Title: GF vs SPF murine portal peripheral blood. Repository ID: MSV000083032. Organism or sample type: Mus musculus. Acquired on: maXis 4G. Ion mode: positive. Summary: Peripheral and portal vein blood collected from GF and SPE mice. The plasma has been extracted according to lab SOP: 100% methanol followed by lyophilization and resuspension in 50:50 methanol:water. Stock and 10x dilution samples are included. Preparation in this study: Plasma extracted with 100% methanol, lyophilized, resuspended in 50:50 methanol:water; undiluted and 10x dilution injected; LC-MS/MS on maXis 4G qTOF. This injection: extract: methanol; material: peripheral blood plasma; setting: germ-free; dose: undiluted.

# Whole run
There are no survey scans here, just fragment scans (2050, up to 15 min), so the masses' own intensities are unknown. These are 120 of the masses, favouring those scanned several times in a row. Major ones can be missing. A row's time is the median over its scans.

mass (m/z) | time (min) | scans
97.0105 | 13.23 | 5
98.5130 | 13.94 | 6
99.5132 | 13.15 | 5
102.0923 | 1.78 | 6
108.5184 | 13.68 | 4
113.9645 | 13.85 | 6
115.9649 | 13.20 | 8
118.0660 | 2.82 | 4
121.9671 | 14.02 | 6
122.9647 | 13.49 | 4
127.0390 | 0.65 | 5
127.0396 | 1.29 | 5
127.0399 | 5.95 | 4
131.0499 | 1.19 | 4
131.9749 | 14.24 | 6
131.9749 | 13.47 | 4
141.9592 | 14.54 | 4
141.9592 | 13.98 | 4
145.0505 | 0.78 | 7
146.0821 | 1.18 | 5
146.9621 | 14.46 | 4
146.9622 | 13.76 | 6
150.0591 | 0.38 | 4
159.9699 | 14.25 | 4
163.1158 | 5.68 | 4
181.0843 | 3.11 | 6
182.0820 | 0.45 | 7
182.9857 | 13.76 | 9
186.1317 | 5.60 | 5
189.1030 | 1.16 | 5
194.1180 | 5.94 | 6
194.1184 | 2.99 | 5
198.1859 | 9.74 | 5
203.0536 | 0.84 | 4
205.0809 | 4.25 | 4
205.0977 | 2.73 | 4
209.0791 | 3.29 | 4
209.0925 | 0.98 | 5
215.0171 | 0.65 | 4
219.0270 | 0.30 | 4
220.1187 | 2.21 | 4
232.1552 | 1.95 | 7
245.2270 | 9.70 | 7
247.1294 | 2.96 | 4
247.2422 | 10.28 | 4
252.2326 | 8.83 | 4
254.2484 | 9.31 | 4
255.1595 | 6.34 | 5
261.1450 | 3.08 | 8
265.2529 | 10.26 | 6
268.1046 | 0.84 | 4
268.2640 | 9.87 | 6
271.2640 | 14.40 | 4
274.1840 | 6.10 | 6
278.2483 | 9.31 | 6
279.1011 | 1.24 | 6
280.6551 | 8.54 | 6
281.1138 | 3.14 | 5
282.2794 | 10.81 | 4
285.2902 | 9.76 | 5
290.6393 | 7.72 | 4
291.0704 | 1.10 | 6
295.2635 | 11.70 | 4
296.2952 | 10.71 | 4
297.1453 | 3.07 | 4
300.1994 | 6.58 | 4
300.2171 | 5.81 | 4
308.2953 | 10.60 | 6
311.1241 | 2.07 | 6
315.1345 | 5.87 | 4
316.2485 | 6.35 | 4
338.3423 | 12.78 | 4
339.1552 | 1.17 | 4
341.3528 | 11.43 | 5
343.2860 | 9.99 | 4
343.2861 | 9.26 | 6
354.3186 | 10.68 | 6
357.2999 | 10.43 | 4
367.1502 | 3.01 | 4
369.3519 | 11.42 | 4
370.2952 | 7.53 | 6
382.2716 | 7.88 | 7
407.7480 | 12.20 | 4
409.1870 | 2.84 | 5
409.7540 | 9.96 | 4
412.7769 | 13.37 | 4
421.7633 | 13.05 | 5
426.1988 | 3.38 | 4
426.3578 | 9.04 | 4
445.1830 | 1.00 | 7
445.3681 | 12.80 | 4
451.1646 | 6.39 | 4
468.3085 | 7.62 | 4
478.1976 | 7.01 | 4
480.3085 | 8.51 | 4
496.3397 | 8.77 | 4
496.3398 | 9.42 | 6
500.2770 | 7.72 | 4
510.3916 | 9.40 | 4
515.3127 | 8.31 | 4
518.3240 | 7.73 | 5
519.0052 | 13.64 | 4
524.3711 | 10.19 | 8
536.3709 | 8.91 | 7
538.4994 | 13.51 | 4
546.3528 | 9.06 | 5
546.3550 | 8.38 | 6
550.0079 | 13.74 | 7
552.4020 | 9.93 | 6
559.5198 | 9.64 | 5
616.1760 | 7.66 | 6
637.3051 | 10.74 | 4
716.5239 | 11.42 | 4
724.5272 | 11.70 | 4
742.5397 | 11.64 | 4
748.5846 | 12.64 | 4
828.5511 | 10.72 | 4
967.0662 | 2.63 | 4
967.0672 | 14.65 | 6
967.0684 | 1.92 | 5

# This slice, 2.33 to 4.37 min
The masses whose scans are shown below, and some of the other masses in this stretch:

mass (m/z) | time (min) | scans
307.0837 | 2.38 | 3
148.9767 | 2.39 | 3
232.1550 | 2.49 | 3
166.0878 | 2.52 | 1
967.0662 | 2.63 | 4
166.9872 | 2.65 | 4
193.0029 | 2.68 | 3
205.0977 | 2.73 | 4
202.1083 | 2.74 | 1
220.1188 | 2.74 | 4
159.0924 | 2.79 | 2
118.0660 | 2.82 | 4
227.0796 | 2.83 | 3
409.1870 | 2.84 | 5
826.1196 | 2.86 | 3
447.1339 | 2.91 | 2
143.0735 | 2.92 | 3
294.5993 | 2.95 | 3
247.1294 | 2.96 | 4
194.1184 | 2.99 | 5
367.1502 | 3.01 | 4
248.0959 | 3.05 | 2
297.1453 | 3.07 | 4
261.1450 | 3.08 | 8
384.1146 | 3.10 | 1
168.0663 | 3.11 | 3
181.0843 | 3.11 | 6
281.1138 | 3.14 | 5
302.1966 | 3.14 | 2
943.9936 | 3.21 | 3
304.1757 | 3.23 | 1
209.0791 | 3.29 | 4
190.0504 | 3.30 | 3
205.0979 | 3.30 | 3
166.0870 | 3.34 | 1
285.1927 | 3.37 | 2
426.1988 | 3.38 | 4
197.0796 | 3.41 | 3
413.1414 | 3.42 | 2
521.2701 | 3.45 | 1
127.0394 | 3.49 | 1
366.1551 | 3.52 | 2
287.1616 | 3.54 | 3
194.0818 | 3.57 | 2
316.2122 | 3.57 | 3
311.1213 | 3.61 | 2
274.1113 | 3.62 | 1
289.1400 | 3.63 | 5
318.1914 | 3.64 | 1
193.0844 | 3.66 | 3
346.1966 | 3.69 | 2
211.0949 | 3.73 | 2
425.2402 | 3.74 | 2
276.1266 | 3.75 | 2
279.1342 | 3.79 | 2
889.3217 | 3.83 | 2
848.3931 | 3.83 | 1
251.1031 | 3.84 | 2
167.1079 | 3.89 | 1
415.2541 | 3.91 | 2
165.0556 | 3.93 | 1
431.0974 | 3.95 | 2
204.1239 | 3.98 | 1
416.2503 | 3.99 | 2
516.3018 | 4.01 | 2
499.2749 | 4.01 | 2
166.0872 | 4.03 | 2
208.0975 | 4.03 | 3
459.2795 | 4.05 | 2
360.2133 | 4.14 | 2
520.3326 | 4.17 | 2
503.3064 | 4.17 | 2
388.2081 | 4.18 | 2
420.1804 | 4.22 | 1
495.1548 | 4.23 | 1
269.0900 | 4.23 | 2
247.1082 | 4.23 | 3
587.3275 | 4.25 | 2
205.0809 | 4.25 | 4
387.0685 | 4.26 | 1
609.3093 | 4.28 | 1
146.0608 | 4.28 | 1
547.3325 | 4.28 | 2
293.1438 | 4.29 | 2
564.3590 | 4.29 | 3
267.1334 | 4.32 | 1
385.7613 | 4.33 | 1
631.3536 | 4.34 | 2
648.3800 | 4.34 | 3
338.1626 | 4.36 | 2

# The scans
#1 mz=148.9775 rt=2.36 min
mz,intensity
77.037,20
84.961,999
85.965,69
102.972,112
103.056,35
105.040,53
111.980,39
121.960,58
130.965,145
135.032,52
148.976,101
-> Likely iron adduct ion: FeC2H7NO3+.

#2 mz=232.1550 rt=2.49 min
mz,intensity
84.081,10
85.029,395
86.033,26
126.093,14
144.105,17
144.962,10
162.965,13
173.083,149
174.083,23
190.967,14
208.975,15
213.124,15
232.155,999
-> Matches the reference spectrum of CAR 4:0: C11H21NO4, ion [M+H]+.
Fragment ions:
  232.155 = precursor
  173.083 = C8H13O4+
  85.029 = C4H5O2+

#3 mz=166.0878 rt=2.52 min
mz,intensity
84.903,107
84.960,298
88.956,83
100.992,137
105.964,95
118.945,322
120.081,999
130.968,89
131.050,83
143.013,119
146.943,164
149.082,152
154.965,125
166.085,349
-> Low-mass fragments fit 120.081 C8H10N+. Often a marker: 120.081 (phenylalanine immonium); isomers are possible.

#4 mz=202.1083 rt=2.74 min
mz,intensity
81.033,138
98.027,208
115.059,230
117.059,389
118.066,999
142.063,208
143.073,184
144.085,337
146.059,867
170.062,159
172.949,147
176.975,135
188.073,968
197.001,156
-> Not annotated.

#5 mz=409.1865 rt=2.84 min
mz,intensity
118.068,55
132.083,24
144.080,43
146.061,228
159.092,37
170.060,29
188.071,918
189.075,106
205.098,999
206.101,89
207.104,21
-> Ion formula C22H25N4O4+; adduct and structure open. Class: Indoles and derivatives.
Fragment ions:
  205.098 = C11H13N2O2+
  188.071 = C11H10NO2+
  146.061 = C9H8NO+

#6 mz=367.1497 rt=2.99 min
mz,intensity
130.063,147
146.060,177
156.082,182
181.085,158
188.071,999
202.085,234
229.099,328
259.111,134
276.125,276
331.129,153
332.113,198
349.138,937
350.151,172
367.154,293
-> [M+H]+ of C17H22N2O7; probably 1-beta-D-Glucopyranosyl-L-tryptophan, NC(Cc1cn(C2OC(CO)C(O)C(O)C2O)c2ccccc12)C(=O)O or a near isomer.
Fragment ions:
  367.154 = precursor
  350.151 = C17H22N2O6+•
  332.113 = C17H18NO6+
  331.129 = C17H19N2O5+
  276.125 = C15H18NO4+
  229.099 = C13H13N2O2+
  188.071 = C11H10NO2+
  156.082 = C11H10N+
  146.060 = C9H8NO+

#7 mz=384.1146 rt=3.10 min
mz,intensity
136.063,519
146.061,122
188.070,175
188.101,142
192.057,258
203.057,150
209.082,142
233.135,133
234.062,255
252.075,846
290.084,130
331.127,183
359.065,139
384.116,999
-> Tentatively S-N6-succinyladenosine, O=C(O)CC(Nc1ncnc2c1ncn2C1OC(CO)C(O)C1O)C(=O)O (C14H17N5O8, [M+H]+).
Structure candidates for C14H17N5O8 [M+H]+, most likely first:
  S-N6-succinyladenosine, O=C(O)CC(Nc1ncnc2c1ncn2C1OC(CO)C(O)C1O)C(=O)O: 0.53
  Nc1nc2c(c(=O)[nH]1)n(CC=CC(=O)O)c(=O)n2C1OC(CO)C(O)C1O: 0.08
  other: 0.39
Fragment ions:
  384.116 = precursor
  252.075 = C9H10N5O4+
  234.062 = C8H12NO7+
  209.082 = C11H13O4+
  188.070 = C9H8N4O+•
  146.061 = C9H8NO+
  136.063 = C5H6N5+

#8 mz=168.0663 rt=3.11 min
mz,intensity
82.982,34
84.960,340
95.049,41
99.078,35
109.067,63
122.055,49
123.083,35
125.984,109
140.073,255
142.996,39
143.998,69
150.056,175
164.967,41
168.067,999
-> Mass differences fit H2O to 150.056, CO to 140.073.

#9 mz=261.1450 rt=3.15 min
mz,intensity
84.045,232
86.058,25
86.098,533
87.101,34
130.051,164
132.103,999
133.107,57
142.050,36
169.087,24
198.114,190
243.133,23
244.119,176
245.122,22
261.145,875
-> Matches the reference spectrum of gamma-Glutamylleucine. Formula C11H20N2O5, ion [M+H]+, structure N(C(=O)CCC(N)C(=O)O)C(CC(C)C)C(=O)O. No standard was run, so an isomer is possible.
Fragment ions:
  261.145 = precursor
  244.119 = C11H18NO5+
  198.114 = C10H16NO3+
  169.087 = C9H13O3+
  142.050 = C6H8NO3+
  132.103 = C6H14NO2+
  130.051 = C5H8NO3+
  86.098 = C5H12N+
  84.045 = C4H6NO+

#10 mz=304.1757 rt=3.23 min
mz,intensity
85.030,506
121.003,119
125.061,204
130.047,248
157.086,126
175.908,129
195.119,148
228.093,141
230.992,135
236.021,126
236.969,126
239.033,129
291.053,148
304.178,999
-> Low-mass fragments fit 125.061 C7H9O2+.

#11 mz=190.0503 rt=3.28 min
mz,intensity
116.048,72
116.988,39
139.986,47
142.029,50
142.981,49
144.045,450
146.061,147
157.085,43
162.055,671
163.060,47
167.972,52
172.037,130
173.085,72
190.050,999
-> Likely formula C10H7NO3 ([M+H]+, ion C10H8NO3+).
Structure candidates for C10H7NO3 [M+H]+, most likely first:
  Kynurenic acid, O=C(O)c1cc(=O)c2ccccc2[nH]1: 0.21
  8-hydroxy-2-quinolinecarboxylic acid, O=C(O)c1ccc2cccc(O)c2n1: 0.06
  other: 0.73
Fragment ions:
  190.050 = precursor
  162.055 = C9H8NO2+
  146.061 = C9H8NO+
  144.045 = C9H6NO+

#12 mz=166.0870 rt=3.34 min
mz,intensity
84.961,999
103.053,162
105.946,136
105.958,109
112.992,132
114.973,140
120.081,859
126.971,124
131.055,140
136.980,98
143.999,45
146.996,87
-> Tentative composition C9H12NO2+. Possibly formed in the source. Some main peaks are unassigned, so the spectrum may be mixed.

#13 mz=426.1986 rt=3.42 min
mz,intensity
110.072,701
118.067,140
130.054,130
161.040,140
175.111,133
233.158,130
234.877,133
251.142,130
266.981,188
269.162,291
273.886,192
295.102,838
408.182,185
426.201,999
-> Low-mass fragments fit 110.072 C5H8N3+. Often a marker: 110.072 (histidine immonium); isomers are possible.

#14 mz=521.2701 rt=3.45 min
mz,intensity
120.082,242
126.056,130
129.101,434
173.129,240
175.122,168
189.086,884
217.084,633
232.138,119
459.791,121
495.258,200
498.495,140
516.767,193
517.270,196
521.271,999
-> Low-mass fragments fit 126.056 C6H8NO2+, 120.082 C8H10N+. Often a marker: 120.082 (phenylalanine immonium); isomers are possible.

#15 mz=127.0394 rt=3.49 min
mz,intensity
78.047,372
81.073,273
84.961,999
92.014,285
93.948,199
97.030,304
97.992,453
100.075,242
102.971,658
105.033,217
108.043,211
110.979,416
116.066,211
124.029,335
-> Mass differences fit CH2O to 97.030. Low-mass fragments fit 97.030 C5H5O2+.

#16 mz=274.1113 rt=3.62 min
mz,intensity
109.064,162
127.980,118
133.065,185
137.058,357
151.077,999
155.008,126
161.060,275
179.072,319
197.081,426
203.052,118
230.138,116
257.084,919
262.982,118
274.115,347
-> Low-mass fragments fit 151.077 C9H11O2+.

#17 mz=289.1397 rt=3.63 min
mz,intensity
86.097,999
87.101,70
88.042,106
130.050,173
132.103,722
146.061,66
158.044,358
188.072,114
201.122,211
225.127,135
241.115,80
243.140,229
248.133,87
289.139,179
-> Likely formula C12H20N2O6 ([M+H]+, ion C12H21N2O6+). Class: Carboxylic acids and derivatives.
Fragment ions:
  289.139 = precursor
  188.072 = C11H10NO2+
  146.061 = C9H8NO+
  132.103 = C6H14NO2+
  130.050 = C5H8NO3+
  86.097 = C5H12N+

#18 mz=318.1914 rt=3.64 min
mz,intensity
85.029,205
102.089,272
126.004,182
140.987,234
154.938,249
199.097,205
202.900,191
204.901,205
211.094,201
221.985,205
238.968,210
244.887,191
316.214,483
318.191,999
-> acylcarnitine; CAR 8:1;O2; C15H27NO6; [M+H]+.
Fragment ions:
  318.191 = precursor
  126.004 = CH4NO6+
  85.029 = C4H5O2+

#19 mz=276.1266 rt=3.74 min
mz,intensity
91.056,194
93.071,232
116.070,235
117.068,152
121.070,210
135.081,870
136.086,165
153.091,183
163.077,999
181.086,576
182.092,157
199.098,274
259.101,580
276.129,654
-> Likely formula C12H18O4S ([M+NH4]+, ion C12H22NO4S+).
Fragment ions:
  276.129 = precursor
  259.101 = C12H19O4S+
  199.098 = C10H15O4+
  181.086 = C10H13O3+
  163.077 = C10H11O2+
  153.091 = C9H13O2+
  135.081 = C9H11O+
  93.071 = C7H9+

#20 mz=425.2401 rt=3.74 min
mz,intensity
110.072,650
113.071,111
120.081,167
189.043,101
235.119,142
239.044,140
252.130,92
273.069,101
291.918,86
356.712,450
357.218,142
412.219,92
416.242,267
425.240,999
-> Low-mass fragments fit 120.081 C8H10N+, 113.071 C5H9N2O+, 110.072 C5H8N3+. Often a marker: 120.081 (phenylalanine immonium), 110.072 (histidine immonium); isomers are possible.

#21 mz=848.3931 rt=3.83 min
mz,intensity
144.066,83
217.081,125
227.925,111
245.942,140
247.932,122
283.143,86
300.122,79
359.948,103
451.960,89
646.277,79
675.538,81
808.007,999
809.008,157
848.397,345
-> Low-mass fragments fit 144.066 C6H10NO3+.

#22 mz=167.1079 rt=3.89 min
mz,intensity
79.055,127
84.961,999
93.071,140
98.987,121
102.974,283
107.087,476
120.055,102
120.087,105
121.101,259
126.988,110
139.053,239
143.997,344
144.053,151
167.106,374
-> Mass differences fit C2H4O2 to 107.087. Low-mass fragments fit 93.071 C7H9+, 79.055 C6H7+.

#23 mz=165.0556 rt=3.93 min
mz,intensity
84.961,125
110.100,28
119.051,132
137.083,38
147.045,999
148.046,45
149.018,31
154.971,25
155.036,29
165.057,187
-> Mass differences fit H2O to 147.045, CH2O2 to 119.051.

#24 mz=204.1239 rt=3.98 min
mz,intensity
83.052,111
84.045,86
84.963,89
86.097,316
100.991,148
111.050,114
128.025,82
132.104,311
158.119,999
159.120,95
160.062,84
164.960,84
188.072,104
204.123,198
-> Ion formula C9H18NO4+; adduct and structure open. Class: Carboxylic acids and derivatives.
Fragment ions:
  204.123 = precursor
  158.119 = C8H16NO2+
  86.097 = C5H12N+
  84.045 = C4H6NO+

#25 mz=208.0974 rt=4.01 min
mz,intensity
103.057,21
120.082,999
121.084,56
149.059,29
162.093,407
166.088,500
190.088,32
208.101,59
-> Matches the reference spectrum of N-acetylphenylalanine. Formula C11H13NO3, ion [M+H]+, structure CC(=O)NC(Cc1ccccc1)C(=O)O.
Fragment ions:
  190.088 = C11H12NO2+
  166.088 = C9H12NO2+
  162.093 = C10H12NO+
  120.082 = C8H10N+ phenylalanine immonium

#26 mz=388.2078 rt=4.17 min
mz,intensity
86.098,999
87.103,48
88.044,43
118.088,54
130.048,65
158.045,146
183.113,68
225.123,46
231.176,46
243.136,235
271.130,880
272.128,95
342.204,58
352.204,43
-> Ion formula C17H30N3O7+; adduct and structure open.
Fragment ions:
  342.204 = C16H28N3O5+
  271.130 = C12H19N2O5+
  243.136 = C11H19N2O4+
  231.176 = C16H23O+
  183.113 = C9H15N2O2+
  158.045 = C6H8NO4+
  86.098 = C5H12N+

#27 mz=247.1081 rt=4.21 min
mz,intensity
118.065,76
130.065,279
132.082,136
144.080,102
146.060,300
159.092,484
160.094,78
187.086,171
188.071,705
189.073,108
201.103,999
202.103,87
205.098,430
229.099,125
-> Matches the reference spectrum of N-Acetyltryptophan. Formula C13H14N2O3, ion [M+H]+, structure CC(O)=NC(Cc1c[nH]c2ccccc12)C(=O)O. Compound class: Organic acids and derivatives > Carboxylic acids and derivatives.
Fragment ions:
  229.099 = C13H13N2O2+
  205.098 = C11H13N2O2+
  201.103 = C12H13N2O+
  188.071 = C11H10NO2+ (*C(Cc1c[nH]c2ccccc12)C(=O)O)
  159.092 = C10H11N2+ tryptophan immonium
  132.082 = C9H10N+ (*Cc1c[nH]c2ccccc12)
  130.065 = C9H8N+ indolylmethyl (quinolinium)
  118.065 = C8H8N+ (*c1c[nH]c2ccccc12)

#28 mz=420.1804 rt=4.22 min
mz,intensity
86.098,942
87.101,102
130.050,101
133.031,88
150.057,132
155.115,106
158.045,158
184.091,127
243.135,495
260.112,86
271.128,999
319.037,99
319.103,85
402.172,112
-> Tentative composition C17H30N3O7S+.
Structure candidates for C17H29N3O7S [M+H]+, most likely first:
  CCC(C)C(NC(=O)CNC(=O)CCC(=O)O)C(=O)NC(CCSC)C(=O)O (in silico): 0.05
  CSCCC(NC=O)C(=O)NC(CC(C)C)C(=O)NC(CCC(=O)O)C(=O)O: 0.05
  CCC(C)C(NC(=O)C(CCC(=O)O)NC=O)C(=O)NC(CCSC)C(=O)O (in silico): 0.04
  other: 0.86
Fragment ions:
  402.172 = C17H28N3O6S+
  271.128 = C16H19N2S+
  260.112 = C15H18NOS+
  243.135 = C11H19N2O4+
  184.091 = C8H14N3S+
  158.045 = C6H8NO4+
  130.050 = C5H8NO3+
  86.098 = C5H12N+

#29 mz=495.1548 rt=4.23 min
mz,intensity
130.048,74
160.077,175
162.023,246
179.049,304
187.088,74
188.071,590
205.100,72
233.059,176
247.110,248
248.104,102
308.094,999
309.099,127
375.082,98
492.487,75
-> Tentative composition C21H27N4O8S+.
Fragment ions:
  248.104 = C12H14N3O3+
  247.110 = C13H15N2O3+
  188.071 = C11H10NO2+
  187.088 = C11H11N2O+
  162.023 = C5H8NO3S+
  160.077 = C10H10NO+

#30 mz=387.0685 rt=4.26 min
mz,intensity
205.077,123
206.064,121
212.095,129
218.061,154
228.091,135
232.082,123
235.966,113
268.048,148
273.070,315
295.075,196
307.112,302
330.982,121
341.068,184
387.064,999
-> Candidate ion formulas, none certain: C15H19N2O6S2+ 0.12.

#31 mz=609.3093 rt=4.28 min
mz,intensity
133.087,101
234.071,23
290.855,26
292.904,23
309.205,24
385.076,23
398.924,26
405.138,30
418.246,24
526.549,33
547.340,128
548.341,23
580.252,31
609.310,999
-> Ion formula C26H50NaO14+; adduct and structure open. This ion alone may not settle the call.

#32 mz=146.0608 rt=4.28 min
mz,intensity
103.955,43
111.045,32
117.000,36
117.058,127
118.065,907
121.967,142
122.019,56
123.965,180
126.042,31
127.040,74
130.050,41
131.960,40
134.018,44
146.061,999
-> Ion formula C9H8NO+; adduct and structure open.
Fragment ions:
  146.061 = precursor
  118.065 = C8H8N+
  117.058 = C8H7N+•

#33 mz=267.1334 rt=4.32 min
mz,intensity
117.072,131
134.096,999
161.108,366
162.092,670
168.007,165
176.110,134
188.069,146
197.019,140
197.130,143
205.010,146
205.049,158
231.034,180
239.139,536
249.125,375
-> Mass differences fit H2O to 249.125, CO to 239.139. Low-mass fragments fit 161.108 C10H13N2+.

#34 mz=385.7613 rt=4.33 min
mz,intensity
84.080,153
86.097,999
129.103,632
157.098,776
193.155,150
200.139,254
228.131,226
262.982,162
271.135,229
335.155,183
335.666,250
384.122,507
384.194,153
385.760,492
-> Low-mass fragments fit 157.098 C7H13N2O2+, 129.103 C6H13N2O+, 86.097 C5H12N+. Often a marker: 86.097 (leucine or isoleucine immonium); isomers are possible.

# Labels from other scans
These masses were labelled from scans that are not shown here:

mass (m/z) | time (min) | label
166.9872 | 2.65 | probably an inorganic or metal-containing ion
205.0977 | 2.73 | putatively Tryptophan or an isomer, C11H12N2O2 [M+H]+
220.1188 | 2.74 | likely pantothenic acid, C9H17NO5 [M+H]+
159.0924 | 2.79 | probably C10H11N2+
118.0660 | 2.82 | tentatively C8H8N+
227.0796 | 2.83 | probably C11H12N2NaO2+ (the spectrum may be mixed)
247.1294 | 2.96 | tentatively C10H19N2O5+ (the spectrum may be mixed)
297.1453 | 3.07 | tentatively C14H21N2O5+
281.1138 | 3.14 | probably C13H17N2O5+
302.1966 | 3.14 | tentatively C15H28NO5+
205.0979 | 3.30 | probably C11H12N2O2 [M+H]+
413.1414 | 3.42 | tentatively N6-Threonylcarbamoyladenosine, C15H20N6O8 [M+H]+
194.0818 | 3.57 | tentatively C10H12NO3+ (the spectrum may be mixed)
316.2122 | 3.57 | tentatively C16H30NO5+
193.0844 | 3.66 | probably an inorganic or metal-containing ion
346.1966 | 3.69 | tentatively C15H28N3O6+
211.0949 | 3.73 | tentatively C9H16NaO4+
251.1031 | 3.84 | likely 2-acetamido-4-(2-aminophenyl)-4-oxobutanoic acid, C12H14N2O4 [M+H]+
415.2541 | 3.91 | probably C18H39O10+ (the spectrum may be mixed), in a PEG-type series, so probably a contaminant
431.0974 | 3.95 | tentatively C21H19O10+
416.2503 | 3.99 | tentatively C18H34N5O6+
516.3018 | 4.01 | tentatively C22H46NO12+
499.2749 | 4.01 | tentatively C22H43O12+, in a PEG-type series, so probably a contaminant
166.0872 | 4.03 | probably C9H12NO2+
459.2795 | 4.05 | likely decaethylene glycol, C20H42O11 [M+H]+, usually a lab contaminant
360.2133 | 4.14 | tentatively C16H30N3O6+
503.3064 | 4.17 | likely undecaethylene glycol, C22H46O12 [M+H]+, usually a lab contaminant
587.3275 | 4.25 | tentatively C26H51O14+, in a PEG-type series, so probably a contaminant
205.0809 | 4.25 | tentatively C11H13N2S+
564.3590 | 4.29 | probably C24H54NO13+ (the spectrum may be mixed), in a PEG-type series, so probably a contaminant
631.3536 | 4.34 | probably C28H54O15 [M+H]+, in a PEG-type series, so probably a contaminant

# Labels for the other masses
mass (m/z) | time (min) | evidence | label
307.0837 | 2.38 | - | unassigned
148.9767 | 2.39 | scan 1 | probably an iron adduct ion
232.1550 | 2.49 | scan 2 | putatively CAR 4:0, C11H21NO4 [M+H]+
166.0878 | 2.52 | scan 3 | unassigned
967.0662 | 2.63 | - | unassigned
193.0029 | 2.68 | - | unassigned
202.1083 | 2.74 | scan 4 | unassigned
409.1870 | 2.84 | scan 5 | C22H25N4O4+
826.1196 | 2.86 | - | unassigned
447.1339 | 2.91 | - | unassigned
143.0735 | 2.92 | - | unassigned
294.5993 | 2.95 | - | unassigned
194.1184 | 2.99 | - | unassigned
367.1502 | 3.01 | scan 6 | likely 1-beta-D-Glucopyranosyl-L-tryptophan or an isomer, C17H22N2O7 [M+H]+
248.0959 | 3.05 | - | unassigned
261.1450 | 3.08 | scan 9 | putatively gamma-Glutamylleucine or an isomer, C11H20N2O5 [M+H]+
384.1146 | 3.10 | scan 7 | tentatively S-N6-succinyladenosine, C14H17N5O8 [M+H]+
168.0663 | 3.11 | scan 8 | unassigned
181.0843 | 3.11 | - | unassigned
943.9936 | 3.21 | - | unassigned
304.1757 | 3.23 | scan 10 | unassigned
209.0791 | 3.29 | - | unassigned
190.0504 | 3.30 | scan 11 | probably C10H7NO3 [M+H]+
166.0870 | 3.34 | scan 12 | tentatively C9H12NO2+ (the spectrum may be mixed)
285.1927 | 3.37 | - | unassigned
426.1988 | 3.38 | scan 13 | unassigned
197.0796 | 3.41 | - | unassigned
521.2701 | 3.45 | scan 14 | unassigned
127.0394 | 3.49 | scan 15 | unassigned
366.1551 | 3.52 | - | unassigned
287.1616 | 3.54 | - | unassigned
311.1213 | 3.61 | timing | probably [M+Na]+ of the molecule that gives 289.1400 (C12H20N2O6)
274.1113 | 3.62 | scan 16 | unassigned
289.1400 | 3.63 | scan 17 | probably C12H20N2O6 [M+H]+
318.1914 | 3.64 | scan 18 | CAR 8:1;O2, C15H27NO6 [M+H]+
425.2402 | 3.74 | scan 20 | unassigned
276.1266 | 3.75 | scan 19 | probably C12H18O4S [M+NH4]+
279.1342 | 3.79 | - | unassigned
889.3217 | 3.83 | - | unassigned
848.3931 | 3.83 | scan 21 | unassigned
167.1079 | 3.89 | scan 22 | unassigned
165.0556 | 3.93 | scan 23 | unassigned
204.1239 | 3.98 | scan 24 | C9H18NO4+
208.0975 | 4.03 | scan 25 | putatively N-acetylphenylalanine, C11H13NO3 [M+H]+
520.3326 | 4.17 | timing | probably [M+NH4]+ of the molecule that gives 503.3064 (likely undecaethylene glycol), usually a lab contaminant
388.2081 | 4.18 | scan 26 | C17H30N3O7+
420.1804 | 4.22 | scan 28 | tentatively C17H30N3O7S+
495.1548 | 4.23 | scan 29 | tentatively C21H27N4O8S+
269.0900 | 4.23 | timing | probably [M+Na]+ of the molecule that gives 247.1082 (putatively N-Acetyltryptophan)
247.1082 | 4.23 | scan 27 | putatively N-Acetyltryptophan, C13H14N2O3 [M+H]+
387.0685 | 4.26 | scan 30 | unassigned
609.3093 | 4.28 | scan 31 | probably C26H50NaO14+
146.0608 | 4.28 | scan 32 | C9H8NO+
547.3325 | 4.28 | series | likely a PEG-type polymer or detergent, in a series 44.026 Da apart in neutral mass
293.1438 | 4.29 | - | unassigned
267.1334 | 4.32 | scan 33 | unassigned
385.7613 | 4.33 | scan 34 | unassigned
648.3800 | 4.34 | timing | probably [M+NH4]+ of the molecule that gives 631.3536 (C28H54O15), in a PEG-type series, so probably a contaminant
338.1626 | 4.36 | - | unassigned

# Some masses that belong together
- At 3.63 min, 2 masses probably come from one molecule, C12H20N2O6: 289.1400 [M+H]+ and 311.1213 [M+Na]+.
- At 4.17 min, 2 masses probably come from one molecule, likely undecaethylene glycol (C22H46O12), usually a lab contaminant: 503.3064 [M+H]+ and 520.3326 [M+NH4]+.
- At 4.23 min, 2 masses probably come from one molecule, putatively N-Acetyltryptophan (C13H14N2O3): 247.1082 [M+H]+ and 269.0900 [M+Na]+.
- At 4.34 min, 2 masses probably come from one molecule, C28H54O15, in a PEG-type series, so probably a contaminant: 631.3536 [M+H]+ and 648.3800 [M+NH4]+.